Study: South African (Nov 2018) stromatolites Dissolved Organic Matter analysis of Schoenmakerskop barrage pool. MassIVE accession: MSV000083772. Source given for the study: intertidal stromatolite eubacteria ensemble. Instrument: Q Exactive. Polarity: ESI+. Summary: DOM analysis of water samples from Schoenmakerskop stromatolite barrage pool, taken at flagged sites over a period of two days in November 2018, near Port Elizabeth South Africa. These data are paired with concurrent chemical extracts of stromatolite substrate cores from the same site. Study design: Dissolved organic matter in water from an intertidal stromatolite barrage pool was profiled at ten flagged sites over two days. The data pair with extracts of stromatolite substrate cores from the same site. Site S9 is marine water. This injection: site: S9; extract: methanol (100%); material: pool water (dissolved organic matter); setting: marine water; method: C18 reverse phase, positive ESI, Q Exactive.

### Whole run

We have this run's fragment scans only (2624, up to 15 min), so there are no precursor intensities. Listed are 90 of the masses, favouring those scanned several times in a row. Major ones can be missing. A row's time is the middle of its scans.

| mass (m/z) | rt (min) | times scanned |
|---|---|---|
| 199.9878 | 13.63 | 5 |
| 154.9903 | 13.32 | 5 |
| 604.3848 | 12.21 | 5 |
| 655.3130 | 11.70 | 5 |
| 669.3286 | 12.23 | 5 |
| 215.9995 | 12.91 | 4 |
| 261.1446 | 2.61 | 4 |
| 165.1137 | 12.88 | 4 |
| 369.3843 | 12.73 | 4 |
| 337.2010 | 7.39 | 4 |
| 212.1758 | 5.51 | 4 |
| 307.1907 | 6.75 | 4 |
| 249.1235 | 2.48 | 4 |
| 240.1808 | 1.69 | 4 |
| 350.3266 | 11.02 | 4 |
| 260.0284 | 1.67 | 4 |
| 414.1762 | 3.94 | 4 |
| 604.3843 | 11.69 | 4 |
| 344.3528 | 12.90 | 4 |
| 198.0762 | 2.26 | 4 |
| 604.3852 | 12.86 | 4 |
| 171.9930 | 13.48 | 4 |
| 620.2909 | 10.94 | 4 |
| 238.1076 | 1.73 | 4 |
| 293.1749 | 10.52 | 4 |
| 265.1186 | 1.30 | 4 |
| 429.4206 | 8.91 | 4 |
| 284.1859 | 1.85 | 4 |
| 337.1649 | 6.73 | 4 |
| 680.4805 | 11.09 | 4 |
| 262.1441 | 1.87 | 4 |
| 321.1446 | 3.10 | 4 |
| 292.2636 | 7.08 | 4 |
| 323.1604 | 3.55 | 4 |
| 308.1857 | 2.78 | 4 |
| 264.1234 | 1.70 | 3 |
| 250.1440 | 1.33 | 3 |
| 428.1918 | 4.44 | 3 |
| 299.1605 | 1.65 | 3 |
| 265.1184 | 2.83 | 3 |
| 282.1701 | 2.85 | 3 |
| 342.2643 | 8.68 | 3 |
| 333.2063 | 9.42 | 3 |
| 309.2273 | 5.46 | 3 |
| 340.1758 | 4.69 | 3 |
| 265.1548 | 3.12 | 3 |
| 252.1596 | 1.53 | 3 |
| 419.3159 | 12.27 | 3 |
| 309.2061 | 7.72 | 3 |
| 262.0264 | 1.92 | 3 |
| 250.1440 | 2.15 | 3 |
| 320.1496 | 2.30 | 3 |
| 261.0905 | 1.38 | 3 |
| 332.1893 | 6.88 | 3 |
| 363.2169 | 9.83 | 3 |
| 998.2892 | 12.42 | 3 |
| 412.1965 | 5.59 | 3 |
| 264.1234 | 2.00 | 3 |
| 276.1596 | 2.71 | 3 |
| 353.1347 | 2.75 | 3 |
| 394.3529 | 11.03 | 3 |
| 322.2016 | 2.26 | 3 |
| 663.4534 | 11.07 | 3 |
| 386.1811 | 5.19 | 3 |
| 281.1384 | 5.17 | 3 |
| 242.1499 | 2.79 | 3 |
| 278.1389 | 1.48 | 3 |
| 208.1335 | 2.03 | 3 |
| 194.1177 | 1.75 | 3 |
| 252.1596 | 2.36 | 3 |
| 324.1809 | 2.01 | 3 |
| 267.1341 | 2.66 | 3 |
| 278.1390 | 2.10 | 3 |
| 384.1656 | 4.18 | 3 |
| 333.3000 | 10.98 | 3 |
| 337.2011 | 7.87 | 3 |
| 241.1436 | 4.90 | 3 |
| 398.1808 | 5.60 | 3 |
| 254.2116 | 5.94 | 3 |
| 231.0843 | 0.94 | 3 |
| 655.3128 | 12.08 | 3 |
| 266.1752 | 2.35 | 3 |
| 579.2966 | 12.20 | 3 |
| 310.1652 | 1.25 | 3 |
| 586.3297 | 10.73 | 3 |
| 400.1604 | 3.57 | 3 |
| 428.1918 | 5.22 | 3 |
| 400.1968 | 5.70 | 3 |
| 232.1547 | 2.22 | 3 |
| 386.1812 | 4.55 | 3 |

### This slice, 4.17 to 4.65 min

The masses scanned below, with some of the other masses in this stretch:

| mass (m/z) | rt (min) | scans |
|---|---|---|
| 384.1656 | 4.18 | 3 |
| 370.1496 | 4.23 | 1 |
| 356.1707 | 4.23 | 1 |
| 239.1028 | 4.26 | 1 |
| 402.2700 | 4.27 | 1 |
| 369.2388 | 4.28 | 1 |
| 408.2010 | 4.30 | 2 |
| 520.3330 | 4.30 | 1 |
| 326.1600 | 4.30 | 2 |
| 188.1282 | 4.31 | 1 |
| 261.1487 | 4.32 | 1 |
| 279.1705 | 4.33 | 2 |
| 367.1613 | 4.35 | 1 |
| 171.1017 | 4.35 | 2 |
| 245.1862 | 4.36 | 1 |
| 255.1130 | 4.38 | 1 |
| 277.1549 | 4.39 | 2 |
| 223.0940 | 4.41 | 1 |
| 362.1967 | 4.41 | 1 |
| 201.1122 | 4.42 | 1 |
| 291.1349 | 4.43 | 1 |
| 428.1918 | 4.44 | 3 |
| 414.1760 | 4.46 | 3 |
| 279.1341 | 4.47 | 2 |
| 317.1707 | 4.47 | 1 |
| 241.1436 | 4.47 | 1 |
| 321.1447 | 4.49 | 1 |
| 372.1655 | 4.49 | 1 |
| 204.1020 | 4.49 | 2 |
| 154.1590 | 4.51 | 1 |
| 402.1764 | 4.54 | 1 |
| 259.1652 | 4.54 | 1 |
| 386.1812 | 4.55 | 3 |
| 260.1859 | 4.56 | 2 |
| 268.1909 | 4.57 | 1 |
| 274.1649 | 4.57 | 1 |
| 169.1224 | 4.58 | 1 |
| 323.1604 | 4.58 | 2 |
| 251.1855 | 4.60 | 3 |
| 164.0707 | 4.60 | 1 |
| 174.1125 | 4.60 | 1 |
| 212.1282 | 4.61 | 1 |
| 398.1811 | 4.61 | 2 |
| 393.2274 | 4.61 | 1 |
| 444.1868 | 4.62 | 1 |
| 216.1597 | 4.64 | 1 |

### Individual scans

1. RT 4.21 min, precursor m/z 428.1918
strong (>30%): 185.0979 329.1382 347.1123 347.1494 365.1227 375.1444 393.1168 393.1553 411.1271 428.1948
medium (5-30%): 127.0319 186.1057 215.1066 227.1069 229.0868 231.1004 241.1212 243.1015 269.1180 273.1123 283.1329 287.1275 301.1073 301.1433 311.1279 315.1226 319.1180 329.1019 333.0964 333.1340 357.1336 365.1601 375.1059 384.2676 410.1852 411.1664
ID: Losses from the precursor: H2O + NH3 to 393.1553. Ion C20H30NO9+, likely [M+NH4]+ of C20H26O9; structure open. Confidence 0.94.

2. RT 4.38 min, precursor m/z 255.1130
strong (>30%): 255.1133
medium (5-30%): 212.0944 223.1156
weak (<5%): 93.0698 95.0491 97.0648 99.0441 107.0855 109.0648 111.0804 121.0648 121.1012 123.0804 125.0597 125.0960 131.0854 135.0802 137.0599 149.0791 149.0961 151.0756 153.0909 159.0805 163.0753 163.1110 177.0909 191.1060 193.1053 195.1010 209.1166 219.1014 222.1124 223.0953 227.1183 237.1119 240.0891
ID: Losses from the precursor: CO to 227.1183. By mass alone: 149.0961 C10H13O+, 135.0802 C9H11O+, 123.0804 C8H11O+, 109.0648 C7H9O+, 107.0855 C8H11+. Formula: undetermined. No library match.

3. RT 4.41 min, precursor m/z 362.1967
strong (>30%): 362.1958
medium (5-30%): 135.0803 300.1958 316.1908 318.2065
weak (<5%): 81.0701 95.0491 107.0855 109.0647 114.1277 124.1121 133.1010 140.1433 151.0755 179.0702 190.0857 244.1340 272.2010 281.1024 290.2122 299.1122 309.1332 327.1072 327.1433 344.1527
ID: Fragments: 318.2065 C19H28NO3+, 316.1908 C19H26NO3+, 300.1958 C19H26NO2+, 272.2010 C18H26NO+, 135.0803 C9H11O+, 124.1121 C8H14N+. Ion C20H28NO5+, likely [M+H]+ of C20H27NO5; structure open. Confidence 0.72.

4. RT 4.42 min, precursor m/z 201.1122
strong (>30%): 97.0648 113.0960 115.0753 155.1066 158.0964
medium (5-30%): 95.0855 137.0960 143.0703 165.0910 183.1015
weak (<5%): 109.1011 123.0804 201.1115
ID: The ion is C10H17O4+. Possibly formed in the source. Confidence 0.99.

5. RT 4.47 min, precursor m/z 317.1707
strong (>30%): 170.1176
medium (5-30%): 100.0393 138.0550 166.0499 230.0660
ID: Assigned ions: 230.0660 C9H12NO6+, 170.1176 C9H16NO2+, 138.0550 C7H8NO2+, 100.0393 C4H6NO2+. Ion C14H25N2O6+, likely [M+H]+ of C14H24N2O6; structure open. Confidence 0.99. Class: Carboxylic acids and derivatives.

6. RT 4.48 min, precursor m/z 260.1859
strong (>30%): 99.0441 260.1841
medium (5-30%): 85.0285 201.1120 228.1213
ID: Assigned product ions: 201.1120 C10H17O4+, 99.0441 C5H7O2+, 85.0285 C4H5O2+. The ion is C13H26NO4+. Confidence 0.98.
Possible structures for C13H26NO4 [M]+ (probability):
[4-carboxy-3-(3-methylbutanoyloxy)butyl]-trimethylazanium, CC(C)CC(=O)OC(CC[N+](C)(C)C)CC(=O)O 0.05
(4-carboxy-3-pentanoyloxybutyl)-trimethylazanium, CCCCC(=O)OC(CC[N+](C)(C)C)CC(=O)O 0.03
COC(=O)CC(C[N+](C)(C)C)OC(=O)CC(C)C (in silico) 0.03
none of these 0.89

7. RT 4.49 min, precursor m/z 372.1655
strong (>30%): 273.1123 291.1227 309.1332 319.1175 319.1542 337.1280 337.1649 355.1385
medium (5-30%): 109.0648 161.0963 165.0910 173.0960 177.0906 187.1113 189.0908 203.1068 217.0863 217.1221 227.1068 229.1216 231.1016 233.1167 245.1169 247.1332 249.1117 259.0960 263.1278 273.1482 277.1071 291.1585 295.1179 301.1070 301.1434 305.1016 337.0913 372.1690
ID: Assigned product ions: 355.1385 C17H23O8+, 337.1280 C17H21O7+. Ion C17H26NO8+, likely [M+NH4]+ of C17H22O8; structure open. Confidence 0.97.

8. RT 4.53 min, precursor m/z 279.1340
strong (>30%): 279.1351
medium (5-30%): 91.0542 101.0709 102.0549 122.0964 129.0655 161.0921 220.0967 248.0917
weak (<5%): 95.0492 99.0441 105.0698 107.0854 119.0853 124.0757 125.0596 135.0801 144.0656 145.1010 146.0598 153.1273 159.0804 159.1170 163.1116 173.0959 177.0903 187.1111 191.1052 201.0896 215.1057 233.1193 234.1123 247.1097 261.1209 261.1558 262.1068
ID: Losses from the precursor: CH5N to 248.0917. Ion C14H19N2O4+, likely [M+H]+ of C14H18N2O4; structure open. Confidence 0.85. Class: Carboxylic acids and derivatives. A better scan would help confirm this.
Possible structures for C14H18N2O4 [M+H]+ (probability):
2-[[4-oxo-4-(2-phenylethylamino)butanoyl]amino]acetic acid, O=C(O)CNC(=O)CCC(=O)NCCc1ccccc1 (in silico) 0.17
none of these 0.83

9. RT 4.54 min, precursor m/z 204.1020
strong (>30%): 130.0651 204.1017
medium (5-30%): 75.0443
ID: The ion is C12H14NO2+. Confidence 0.99.

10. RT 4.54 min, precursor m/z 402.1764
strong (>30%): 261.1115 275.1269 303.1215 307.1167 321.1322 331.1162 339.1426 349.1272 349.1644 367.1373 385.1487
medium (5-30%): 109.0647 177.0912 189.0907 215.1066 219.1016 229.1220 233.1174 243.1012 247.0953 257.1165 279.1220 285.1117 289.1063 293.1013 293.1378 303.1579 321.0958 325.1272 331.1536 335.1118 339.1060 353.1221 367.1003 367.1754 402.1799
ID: Assigned ions: 367.1373 C18H23O8+, 349.1272 C18H21O7+, 321.1322 C17H21O6+, 303.1215 C17H19O5+. Ion C18H28NO9+, likely [M+NH4]+ of C18H24O9; structure open. Confidence 0.97.

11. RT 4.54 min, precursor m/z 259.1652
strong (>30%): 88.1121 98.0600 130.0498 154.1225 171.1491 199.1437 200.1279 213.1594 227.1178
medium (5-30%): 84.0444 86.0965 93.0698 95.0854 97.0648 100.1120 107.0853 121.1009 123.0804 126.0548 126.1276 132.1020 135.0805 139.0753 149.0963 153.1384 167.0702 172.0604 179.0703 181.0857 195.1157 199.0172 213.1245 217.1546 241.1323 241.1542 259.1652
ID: Assigned ions: 171.1491 C9H19N2O+, 154.1225 C9H16NO+, 130.0498 C5H8NO3+, 88.1121 C5H14N+. Ion C12H23N2O4+, likely [M+H]+ of C12H22N2O4; structure open. Confidence 0.94. Class: Carboxylic acids and derivatives.
Possible structures for C12H22N2O4 [M+H]+ (probability):
CCCCCNC(=O)CCC(NC(C)=O)C(=O)O (in silico) 0.09
CC(=O)NC(CCC(=O)NCCC(C)C)C(=O)O (in silico) 0.04
none of these 0.87

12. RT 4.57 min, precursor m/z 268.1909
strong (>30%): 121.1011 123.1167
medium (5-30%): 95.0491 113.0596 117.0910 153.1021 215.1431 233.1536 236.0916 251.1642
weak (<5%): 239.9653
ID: Ion C15H26NO3+, likely [M+NH4]+ of C15H22O3; structure open. Confidence 0.97.

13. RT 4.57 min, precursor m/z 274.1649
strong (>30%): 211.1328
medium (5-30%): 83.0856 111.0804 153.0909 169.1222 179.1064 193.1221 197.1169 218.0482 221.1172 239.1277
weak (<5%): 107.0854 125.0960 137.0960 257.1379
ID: Fragment formulas: 239.1277 C13H19O4+, 211.1328 C12H19O3+. The ion is C13H24NO5+. Confidence 1.00.

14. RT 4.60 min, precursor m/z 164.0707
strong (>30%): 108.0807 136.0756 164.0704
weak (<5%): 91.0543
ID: Assigned product ions: 136.0756 C8H10NO+, 108.0807 C7H10N+, 91.0543 C7H7+. The ion is C9H10NO2+. Confidence 0.99.

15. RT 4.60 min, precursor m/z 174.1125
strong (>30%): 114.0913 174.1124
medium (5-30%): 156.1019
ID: Assigned product ions: 156.1019 C8H14NO2+, 114.0913 C6H12NO+. Ion C8H16NO3+, likely [M+H]+ of C8H15NO3; structure open. Confidence 0.97.
Possible structures for C8H15NO3 [M+H]+ (probability):
3-(3-methylbutylamino)-3-oxopropanoic acid, CC(C)CCNC(=O)CC(=O)O 0.12
3-oxo-3-(pentylamino)propanoic acid, CCCCCNC(=O)CC(=O)O 0.05
none of these 0.83

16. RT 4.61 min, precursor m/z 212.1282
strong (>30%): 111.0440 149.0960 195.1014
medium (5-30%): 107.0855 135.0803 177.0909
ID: Ion C11H18NO3+, likely [M+NH4]+ of C11H14O3; structure open. Confidence 0.96.

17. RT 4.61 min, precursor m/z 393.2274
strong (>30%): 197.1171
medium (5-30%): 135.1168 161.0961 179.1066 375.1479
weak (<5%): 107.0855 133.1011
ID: Assigned product ions: 197.1171 C11H17O3+, 179.1066 C11H15O2+, 135.1168 C10H15+. The ion is C22H33O6+. Confidence 0.99.

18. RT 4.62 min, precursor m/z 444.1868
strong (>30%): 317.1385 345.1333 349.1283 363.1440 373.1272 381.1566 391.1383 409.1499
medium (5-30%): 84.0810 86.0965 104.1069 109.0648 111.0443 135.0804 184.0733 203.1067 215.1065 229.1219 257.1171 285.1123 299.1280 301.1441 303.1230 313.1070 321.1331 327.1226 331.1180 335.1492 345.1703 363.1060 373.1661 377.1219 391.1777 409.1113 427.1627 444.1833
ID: The ion is C20H30NO10+. Confidence 1.00.

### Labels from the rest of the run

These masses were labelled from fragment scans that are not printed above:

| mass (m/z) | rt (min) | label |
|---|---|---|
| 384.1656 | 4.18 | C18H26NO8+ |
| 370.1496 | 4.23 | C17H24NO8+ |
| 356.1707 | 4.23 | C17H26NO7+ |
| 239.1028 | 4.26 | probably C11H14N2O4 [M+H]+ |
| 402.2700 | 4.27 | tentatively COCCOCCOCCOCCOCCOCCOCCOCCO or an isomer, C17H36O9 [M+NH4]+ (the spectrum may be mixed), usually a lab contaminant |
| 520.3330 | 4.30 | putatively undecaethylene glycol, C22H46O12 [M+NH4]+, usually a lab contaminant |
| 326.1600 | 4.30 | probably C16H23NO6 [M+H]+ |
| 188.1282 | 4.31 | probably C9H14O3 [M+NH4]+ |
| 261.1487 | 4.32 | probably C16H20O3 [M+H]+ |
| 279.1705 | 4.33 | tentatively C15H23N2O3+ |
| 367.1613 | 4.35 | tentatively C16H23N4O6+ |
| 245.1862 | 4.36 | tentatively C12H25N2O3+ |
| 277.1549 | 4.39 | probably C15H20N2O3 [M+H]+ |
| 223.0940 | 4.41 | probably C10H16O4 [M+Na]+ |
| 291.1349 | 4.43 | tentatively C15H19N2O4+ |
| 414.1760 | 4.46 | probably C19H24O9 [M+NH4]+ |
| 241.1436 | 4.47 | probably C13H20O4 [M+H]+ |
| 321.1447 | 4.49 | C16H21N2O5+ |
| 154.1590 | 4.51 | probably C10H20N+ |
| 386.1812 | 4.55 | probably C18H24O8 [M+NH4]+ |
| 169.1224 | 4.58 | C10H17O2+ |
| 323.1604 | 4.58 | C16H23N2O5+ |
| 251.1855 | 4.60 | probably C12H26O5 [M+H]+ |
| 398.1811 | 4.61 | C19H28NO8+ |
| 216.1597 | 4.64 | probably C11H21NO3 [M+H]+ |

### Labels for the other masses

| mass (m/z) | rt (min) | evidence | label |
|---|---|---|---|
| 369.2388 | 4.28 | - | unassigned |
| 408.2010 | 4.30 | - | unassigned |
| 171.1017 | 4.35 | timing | probably [M+H]+ of the molecule that gives 188.1282 (C9H14O3) |
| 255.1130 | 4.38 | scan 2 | unassigned |
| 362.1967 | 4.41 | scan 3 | probably C20H27NO5 [M+H]+ |
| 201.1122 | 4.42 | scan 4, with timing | probably [M+H]+ of the molecule that gives 223.0940 (C10H16O4) |
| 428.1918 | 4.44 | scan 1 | probably C20H26O9 [M+NH4]+ |
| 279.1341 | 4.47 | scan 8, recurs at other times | probably C14H18N2O4 [M+H]+ (perhaps background, or a peak's tail) |
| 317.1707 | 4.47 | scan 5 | probably C14H24N2O6 [M+H]+ |
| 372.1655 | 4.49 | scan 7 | probably C17H22O8 [M+NH4]+ |
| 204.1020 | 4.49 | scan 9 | C12H14NO2+ |
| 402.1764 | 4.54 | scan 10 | probably C18H24O9 [M+NH4]+ |
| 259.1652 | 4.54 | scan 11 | probably C12H22N2O4 [M+H]+ |
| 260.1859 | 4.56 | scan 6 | C13H26NO4+ |
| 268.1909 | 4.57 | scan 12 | probably C15H22O3 [M+NH4]+ |
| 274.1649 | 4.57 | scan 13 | C13H24NO5+ |
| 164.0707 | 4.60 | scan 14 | C9H10NO2+ |
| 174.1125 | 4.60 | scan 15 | probably C8H15NO3 [M+H]+ |
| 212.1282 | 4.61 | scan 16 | probably C11H14O3 [M+NH4]+ |
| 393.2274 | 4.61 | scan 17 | C22H33O6+ |
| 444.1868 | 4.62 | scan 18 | C20H30NO10+ |

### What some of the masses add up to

- At 4.31 min, 2 masses probably come from one molecule, C9H14O3: 188.1282 [M+NH4]+ and 171.1017 [M+H]+.
- At 4.41 min, 2 masses probably come from one molecule, C10H16O4: 223.0940 [M+Na]+ and 201.1122 [M+H]+.